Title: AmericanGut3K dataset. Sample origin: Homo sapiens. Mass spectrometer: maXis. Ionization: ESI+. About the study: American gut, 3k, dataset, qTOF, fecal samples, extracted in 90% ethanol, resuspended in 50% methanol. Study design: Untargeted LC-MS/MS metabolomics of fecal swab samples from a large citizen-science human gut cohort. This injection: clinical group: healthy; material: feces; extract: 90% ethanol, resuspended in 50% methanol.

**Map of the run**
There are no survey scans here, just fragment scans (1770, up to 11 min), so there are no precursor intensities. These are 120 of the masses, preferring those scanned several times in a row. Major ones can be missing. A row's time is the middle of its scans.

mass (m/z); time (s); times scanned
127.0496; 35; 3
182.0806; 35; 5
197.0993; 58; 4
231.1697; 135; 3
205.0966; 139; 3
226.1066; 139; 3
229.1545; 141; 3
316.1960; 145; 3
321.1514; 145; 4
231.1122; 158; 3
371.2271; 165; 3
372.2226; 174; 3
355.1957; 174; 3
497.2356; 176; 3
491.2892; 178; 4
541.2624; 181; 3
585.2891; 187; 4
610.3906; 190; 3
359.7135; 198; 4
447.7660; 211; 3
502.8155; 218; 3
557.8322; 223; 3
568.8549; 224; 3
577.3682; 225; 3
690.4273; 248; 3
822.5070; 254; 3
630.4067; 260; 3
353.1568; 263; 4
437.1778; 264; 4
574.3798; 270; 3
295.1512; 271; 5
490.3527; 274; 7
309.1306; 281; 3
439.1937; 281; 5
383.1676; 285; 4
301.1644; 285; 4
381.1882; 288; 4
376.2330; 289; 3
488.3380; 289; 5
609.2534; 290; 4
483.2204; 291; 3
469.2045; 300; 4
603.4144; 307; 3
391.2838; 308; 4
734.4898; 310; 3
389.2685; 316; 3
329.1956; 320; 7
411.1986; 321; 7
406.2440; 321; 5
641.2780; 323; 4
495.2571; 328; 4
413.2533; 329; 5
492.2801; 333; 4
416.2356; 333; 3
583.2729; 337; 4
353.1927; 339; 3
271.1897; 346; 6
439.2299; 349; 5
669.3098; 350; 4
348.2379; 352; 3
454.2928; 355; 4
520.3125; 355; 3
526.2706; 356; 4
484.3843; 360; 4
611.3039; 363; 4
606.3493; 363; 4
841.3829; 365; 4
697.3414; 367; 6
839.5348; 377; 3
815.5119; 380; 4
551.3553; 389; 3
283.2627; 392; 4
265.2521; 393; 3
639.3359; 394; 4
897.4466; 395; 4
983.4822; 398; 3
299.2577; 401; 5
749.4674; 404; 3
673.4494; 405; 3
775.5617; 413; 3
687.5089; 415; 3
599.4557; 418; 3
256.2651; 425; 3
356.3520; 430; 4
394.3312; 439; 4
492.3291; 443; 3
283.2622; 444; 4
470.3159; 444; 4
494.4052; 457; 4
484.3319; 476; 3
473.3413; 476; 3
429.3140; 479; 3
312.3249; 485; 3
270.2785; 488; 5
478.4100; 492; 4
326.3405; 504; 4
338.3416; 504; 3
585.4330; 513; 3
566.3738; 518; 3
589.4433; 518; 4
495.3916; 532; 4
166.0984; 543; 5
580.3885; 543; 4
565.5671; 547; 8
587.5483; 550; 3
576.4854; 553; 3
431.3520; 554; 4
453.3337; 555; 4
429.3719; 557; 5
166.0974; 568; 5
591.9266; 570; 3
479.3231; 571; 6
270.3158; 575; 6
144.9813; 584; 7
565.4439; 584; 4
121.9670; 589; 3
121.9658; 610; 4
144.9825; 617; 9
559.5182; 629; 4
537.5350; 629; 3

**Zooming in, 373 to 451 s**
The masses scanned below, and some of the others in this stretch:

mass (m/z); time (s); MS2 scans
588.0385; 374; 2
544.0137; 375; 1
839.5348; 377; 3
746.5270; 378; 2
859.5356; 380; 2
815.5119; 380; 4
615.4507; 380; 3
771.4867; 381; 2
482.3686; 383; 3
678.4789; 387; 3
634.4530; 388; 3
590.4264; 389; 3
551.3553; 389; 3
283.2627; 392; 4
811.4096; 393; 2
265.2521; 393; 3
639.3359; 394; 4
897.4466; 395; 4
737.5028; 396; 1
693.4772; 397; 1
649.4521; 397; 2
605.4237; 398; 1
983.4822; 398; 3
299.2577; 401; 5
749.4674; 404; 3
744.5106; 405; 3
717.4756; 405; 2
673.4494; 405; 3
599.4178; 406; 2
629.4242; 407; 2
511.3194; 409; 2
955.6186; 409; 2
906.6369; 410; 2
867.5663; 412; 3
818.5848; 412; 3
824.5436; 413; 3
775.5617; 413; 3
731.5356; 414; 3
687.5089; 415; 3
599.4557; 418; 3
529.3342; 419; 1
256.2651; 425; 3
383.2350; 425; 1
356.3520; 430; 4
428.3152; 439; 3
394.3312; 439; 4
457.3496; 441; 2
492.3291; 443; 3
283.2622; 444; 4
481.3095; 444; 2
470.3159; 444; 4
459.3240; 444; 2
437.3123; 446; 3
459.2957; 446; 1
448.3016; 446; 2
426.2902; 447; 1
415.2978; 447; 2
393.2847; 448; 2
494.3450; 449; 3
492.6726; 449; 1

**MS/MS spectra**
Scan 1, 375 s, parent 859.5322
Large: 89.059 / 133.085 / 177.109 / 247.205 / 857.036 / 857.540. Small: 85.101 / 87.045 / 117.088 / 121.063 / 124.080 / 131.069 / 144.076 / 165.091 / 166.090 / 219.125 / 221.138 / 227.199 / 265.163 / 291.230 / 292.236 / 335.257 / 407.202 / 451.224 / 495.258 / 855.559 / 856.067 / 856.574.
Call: Best ion formula, uncertain: C43H80NaO15+. Another ion of the same compound would help confirm this.

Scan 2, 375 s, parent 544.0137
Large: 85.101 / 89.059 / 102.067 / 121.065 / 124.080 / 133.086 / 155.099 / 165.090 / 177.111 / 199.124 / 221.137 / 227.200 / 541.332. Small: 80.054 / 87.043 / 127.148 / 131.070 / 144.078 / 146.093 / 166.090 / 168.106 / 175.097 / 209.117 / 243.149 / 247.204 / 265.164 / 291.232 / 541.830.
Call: Fragments with one fitting formula: 131.070 C6H11O3+, 127.148 C9H19+, 121.065 C8H9O+, 89.059 C4H9O2+, 87.043 C4H7O2+, 85.101 C6H13+.

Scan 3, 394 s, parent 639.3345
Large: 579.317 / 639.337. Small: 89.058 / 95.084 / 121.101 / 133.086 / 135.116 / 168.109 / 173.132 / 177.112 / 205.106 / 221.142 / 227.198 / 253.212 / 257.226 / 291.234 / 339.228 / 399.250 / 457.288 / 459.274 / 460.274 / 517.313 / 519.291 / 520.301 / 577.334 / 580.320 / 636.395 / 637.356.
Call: Best ion formula, uncertain: C31H52NaO12+. A better scan would help confirm this.
Assigned peaks: 95.084 C7H11+; 121.101 C9H13+; 135.116 C10H15+; 173.132 C13H17+; 205.106 C9H17O5+; 253.212 C14H30NaO2+; 257.226 C19H29+; 339.228 C21H32NaO2+; 399.250 C23H36NaO4+; 457.288 C26H42NaO5+; 577.334 C30H50NaO9+; 579.317 C31H47O10+; 639.337 C31H52NaO12+ (precursor)

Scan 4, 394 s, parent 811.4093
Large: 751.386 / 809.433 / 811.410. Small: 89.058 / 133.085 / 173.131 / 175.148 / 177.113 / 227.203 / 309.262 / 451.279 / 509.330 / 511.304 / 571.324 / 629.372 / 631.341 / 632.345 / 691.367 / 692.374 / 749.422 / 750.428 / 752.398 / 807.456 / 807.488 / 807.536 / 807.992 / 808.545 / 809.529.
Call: Best ion formula, uncertain: C39H64NaO16+. A better scan would help confirm this.
Assigned peaks: 173.131 C13H17+; 175.148 C13H19+; 451.279 C27H40NaO4+; 509.330 C25H49O10+; 511.304 C29H44NaO6+; 571.324 C31H48NaO8+; 629.372 C29H57O14+; 631.341 C33H52NaO10+; 751.386 C37H60NaO14+; 752.398 C39H60O14+•; 811.410 C39H64NaO16+ (precursor)

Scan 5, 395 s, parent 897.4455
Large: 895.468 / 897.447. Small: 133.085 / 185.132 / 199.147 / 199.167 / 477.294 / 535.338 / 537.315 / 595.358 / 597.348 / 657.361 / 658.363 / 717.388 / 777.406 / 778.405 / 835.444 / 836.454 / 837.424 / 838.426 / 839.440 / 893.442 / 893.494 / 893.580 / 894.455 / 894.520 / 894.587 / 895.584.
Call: Best ion formula, uncertain: C43H70NaO18+. A better scan would help confirm this.
Assigned peaks: 185.132 C14H17+; 199.147 C15H19+; 199.167 C12H23O2+; 477.294 C29H42NaO4+; 535.338 C32H48NaO5+; 537.315 C31H46NaO6+; 595.358 C34H52NaO7+; 597.348 C28H53O13+; 777.406 C41H61O14+; 835.444 C42H68NaO15+; 897.447 C43H70NaO18+ (precursor)

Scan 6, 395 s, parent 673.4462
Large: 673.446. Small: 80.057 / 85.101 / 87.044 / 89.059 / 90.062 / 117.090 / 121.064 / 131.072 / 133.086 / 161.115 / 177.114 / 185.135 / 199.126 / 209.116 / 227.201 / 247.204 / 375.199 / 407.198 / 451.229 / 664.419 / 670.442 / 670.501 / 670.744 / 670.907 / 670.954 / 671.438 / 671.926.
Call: Fragments with one fitting formula: 89.059 C4H9O2+, 87.044 C4H7O2+, 85.101 C6H13+.

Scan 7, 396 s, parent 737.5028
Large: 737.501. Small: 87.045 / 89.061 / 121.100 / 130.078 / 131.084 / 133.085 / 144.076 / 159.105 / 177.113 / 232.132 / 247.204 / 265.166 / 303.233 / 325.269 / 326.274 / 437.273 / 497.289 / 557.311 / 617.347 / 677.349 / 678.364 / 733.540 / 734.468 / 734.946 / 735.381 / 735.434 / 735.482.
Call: Best ion formula, uncertain: C36H74NaO13+. Another ion of the same compound would help confirm this.

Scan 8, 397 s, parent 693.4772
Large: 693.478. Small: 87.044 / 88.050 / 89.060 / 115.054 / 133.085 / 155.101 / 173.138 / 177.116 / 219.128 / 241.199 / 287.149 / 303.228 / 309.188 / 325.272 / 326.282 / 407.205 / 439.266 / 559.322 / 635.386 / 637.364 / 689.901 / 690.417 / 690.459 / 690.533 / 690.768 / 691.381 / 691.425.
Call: Best ion formula, uncertain: C34H70NaO12+. Another ion of the same compound would help confirm this.

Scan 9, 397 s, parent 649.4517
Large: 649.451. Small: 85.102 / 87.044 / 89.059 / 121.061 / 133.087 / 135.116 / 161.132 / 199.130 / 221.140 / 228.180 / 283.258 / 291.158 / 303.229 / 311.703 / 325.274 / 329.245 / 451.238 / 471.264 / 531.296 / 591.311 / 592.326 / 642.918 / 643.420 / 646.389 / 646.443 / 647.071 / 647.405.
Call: Best ion formula, uncertain: C32H66NaO11+. A better scan would help confirm this.

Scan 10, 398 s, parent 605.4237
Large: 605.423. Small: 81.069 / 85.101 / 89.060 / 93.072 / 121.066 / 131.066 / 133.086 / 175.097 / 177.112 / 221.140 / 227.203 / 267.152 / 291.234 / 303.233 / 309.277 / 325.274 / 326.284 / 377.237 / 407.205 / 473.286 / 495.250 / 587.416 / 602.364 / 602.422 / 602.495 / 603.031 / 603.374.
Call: Best ion formula, uncertain: C30H62NaO10+. A better scan would help confirm this.

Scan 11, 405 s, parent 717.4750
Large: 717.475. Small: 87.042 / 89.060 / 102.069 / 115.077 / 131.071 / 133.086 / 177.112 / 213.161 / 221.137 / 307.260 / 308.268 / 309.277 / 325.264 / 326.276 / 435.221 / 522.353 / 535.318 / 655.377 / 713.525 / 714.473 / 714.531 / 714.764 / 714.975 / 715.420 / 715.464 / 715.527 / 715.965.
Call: Best ion formula, uncertain: C38H69O12+. A better scan would help confirm this.

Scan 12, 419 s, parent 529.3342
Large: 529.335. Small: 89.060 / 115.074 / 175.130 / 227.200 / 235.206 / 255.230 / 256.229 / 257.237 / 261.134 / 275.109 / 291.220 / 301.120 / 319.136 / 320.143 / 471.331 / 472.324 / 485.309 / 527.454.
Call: C26H50NaO9+; most likely C26H50O9 as [M+Na]+. No structure assigned.
Possible structures for C26H50O9 [M+Na]+ (probability): CCCCCCCCCCCCCC(=O)OCCOCCOCCOCCOCCOCC(=O)O (in silico): 0.21; something else: 0.79
Assigned peaks: 89.060 C4H9O2+; 227.200 C14H27O2+; 235.206 C16H27O+; 255.230 C16H31O2+; 275.109 C10H20NaO7+; 471.331 C26H47O7+; 529.335 C26H50NaO9+ (precursor)

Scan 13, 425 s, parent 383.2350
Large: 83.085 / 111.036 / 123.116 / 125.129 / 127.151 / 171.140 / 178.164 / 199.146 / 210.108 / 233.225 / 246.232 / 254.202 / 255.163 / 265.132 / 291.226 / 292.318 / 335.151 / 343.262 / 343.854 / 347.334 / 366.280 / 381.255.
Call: Fragments with one fitting formula: 123.116 C9H15+, 83.085 C6H11+.

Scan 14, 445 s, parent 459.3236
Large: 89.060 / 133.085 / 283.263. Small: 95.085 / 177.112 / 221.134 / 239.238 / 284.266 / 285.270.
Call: Best ion formula, uncertain: C27H43N2O4+. A better scan would help confirm this.
Assigned peaks: 283.263 C18H35O2+

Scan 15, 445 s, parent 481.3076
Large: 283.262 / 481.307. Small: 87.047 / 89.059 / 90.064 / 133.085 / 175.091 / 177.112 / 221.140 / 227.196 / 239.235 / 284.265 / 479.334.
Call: Best ion formula, uncertain: C29H46KO3+. Another ion of the same compound would help confirm this.
Assigned peaks: 239.235 C16H31O+; 283.262 C18H35O2+; 481.307 C29H46KO3+ (precursor)

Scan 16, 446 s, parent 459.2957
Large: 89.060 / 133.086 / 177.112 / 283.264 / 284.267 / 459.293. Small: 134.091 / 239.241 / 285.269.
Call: Best ion formula, uncertain: C24H43O8+. A better scan would help confirm this.

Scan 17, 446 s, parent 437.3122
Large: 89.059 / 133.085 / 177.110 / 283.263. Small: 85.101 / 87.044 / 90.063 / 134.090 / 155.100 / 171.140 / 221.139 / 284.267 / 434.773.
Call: Fragments with one fitting formula: 89.059 C4H9O2+. Ranked ion formulas (unconfirmed): C22H45O8+ 0.26.

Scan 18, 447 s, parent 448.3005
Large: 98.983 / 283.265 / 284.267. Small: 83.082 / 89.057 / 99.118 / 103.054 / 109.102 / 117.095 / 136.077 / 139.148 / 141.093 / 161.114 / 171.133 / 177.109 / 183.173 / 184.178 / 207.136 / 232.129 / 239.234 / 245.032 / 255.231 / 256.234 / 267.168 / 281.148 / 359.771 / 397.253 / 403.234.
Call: Fragments with one fitting formula: 139.148 C10H19+, 109.102 C8H13+, 103.054 C8H7+.

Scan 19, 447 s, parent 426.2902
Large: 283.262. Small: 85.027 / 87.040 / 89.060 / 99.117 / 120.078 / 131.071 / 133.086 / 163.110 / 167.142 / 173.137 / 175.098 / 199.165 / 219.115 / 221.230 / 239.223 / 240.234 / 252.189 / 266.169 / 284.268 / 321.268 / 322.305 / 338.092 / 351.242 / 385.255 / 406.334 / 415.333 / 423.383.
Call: Fragments with one fitting formula: 131.071 C6H11O3+, 89.060 C4H9O2+, 85.027 C4H5O2+.

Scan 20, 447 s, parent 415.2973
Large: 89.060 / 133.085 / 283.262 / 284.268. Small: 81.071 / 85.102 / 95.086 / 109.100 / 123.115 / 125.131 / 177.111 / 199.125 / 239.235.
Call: Fragments with one fitting formula: 95.086 C7H11+, 89.060 C4H9O2+.

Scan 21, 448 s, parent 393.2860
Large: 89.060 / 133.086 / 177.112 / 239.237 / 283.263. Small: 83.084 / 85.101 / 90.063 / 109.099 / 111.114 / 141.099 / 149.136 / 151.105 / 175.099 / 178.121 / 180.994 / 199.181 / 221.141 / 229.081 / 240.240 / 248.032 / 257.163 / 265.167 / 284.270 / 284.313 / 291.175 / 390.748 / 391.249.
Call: Fragments with one fitting formula: 89.060 C4H9O2+, 85.101 C6H13+. Ranked ion formulas (unconfirmed): C20H41O7+ 0.33.

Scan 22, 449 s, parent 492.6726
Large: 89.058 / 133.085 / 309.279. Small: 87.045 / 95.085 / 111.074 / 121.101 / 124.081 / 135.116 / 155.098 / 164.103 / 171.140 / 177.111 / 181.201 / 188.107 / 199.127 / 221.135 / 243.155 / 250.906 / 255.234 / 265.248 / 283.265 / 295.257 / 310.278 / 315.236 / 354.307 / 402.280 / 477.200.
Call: Fragments with one fitting formula: 135.116 C10H15+, 121.101 C9H13+, 95.085 C7H11+, 87.045 C4H7O2+.

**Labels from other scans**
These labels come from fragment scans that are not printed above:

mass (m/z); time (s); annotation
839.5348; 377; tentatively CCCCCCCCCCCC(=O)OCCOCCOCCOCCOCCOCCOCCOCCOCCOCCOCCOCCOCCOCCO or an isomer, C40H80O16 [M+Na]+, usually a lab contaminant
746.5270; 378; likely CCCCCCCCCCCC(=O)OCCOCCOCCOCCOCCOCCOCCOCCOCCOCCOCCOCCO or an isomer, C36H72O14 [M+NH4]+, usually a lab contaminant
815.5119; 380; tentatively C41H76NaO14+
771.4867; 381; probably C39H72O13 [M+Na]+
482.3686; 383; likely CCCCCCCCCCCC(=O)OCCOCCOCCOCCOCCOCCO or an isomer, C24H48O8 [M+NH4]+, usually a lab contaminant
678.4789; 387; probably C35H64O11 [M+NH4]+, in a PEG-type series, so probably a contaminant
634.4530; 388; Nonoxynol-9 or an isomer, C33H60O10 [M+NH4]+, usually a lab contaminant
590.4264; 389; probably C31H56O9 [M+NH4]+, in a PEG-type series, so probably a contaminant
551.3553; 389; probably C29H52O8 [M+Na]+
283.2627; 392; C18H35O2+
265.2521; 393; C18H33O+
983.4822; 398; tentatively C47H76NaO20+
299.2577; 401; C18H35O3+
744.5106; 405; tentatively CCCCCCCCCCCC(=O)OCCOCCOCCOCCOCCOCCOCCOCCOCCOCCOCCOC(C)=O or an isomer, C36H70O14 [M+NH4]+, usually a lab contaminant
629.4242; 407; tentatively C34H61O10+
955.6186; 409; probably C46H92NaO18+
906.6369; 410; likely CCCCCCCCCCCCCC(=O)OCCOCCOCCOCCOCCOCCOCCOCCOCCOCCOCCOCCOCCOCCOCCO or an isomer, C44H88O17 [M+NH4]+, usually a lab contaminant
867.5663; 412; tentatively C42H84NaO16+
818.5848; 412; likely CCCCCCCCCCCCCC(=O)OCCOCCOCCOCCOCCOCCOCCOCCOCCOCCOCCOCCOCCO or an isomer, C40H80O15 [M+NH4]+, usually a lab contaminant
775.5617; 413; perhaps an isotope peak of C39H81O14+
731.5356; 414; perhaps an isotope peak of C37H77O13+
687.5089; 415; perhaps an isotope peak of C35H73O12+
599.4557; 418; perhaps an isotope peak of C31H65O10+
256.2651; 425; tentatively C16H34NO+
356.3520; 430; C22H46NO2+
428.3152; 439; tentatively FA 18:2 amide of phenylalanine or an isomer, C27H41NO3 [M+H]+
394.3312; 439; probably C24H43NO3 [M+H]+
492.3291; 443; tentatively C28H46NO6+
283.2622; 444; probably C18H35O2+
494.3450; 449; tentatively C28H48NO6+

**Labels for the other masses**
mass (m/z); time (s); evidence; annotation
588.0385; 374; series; likely an ethoxylated polymer, in a series with steps of C2H4O
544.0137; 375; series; likely an ethoxylated polymer, in a series with steps of C2H4O
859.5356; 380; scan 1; tentatively C43H80NaO15+
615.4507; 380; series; likely an ethoxylated polymer, in a series with steps of C2H4O
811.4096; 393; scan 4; tentatively C39H64NaO16+
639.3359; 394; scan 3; tentatively C31H52NaO12+
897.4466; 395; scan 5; tentatively C43H70NaO18+
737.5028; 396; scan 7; tentatively C36H74NaO13+
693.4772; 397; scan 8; tentatively C34H70NaO12+
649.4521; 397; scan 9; tentatively C32H66NaO11+
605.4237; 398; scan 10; tentatively C30H62NaO10+
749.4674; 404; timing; probably [M+Na]+ of the molecule that gives 744.5106 (C36H70O14), usually a lab contaminant
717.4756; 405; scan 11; tentatively C38H69O12+
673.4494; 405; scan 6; unknown
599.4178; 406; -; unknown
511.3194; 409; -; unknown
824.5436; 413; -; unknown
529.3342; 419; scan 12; probably C26H50O9 [M+Na]+
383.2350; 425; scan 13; unknown
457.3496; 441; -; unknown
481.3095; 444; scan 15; tentatively C29H46KO3+
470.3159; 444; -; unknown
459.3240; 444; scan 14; tentatively C27H43N2O4+
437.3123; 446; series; likely an ethoxylated polymer, in a series with steps of C2H4O
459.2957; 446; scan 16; tentatively C24H43O8+
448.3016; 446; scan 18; unknown
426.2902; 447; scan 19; unknown
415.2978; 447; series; likely an ethoxylated polymer, in a series with steps of C2H4O
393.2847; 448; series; likely an ethoxylated polymer, in a series with steps of C2H4O
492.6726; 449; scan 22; unknown

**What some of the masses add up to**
- At 405 s, 2 masses probably come from one molecule, tentatively CCCCCCCCCCCC(=O)OCCOCCOCCOCCOCCOCCOCCOCCOCCOCCOCCOC(C)=O or an isomer (C36H70O14), usually a lab contaminant: 744.5106 [M+NH4]+ and 749.4674 [M+Na]+.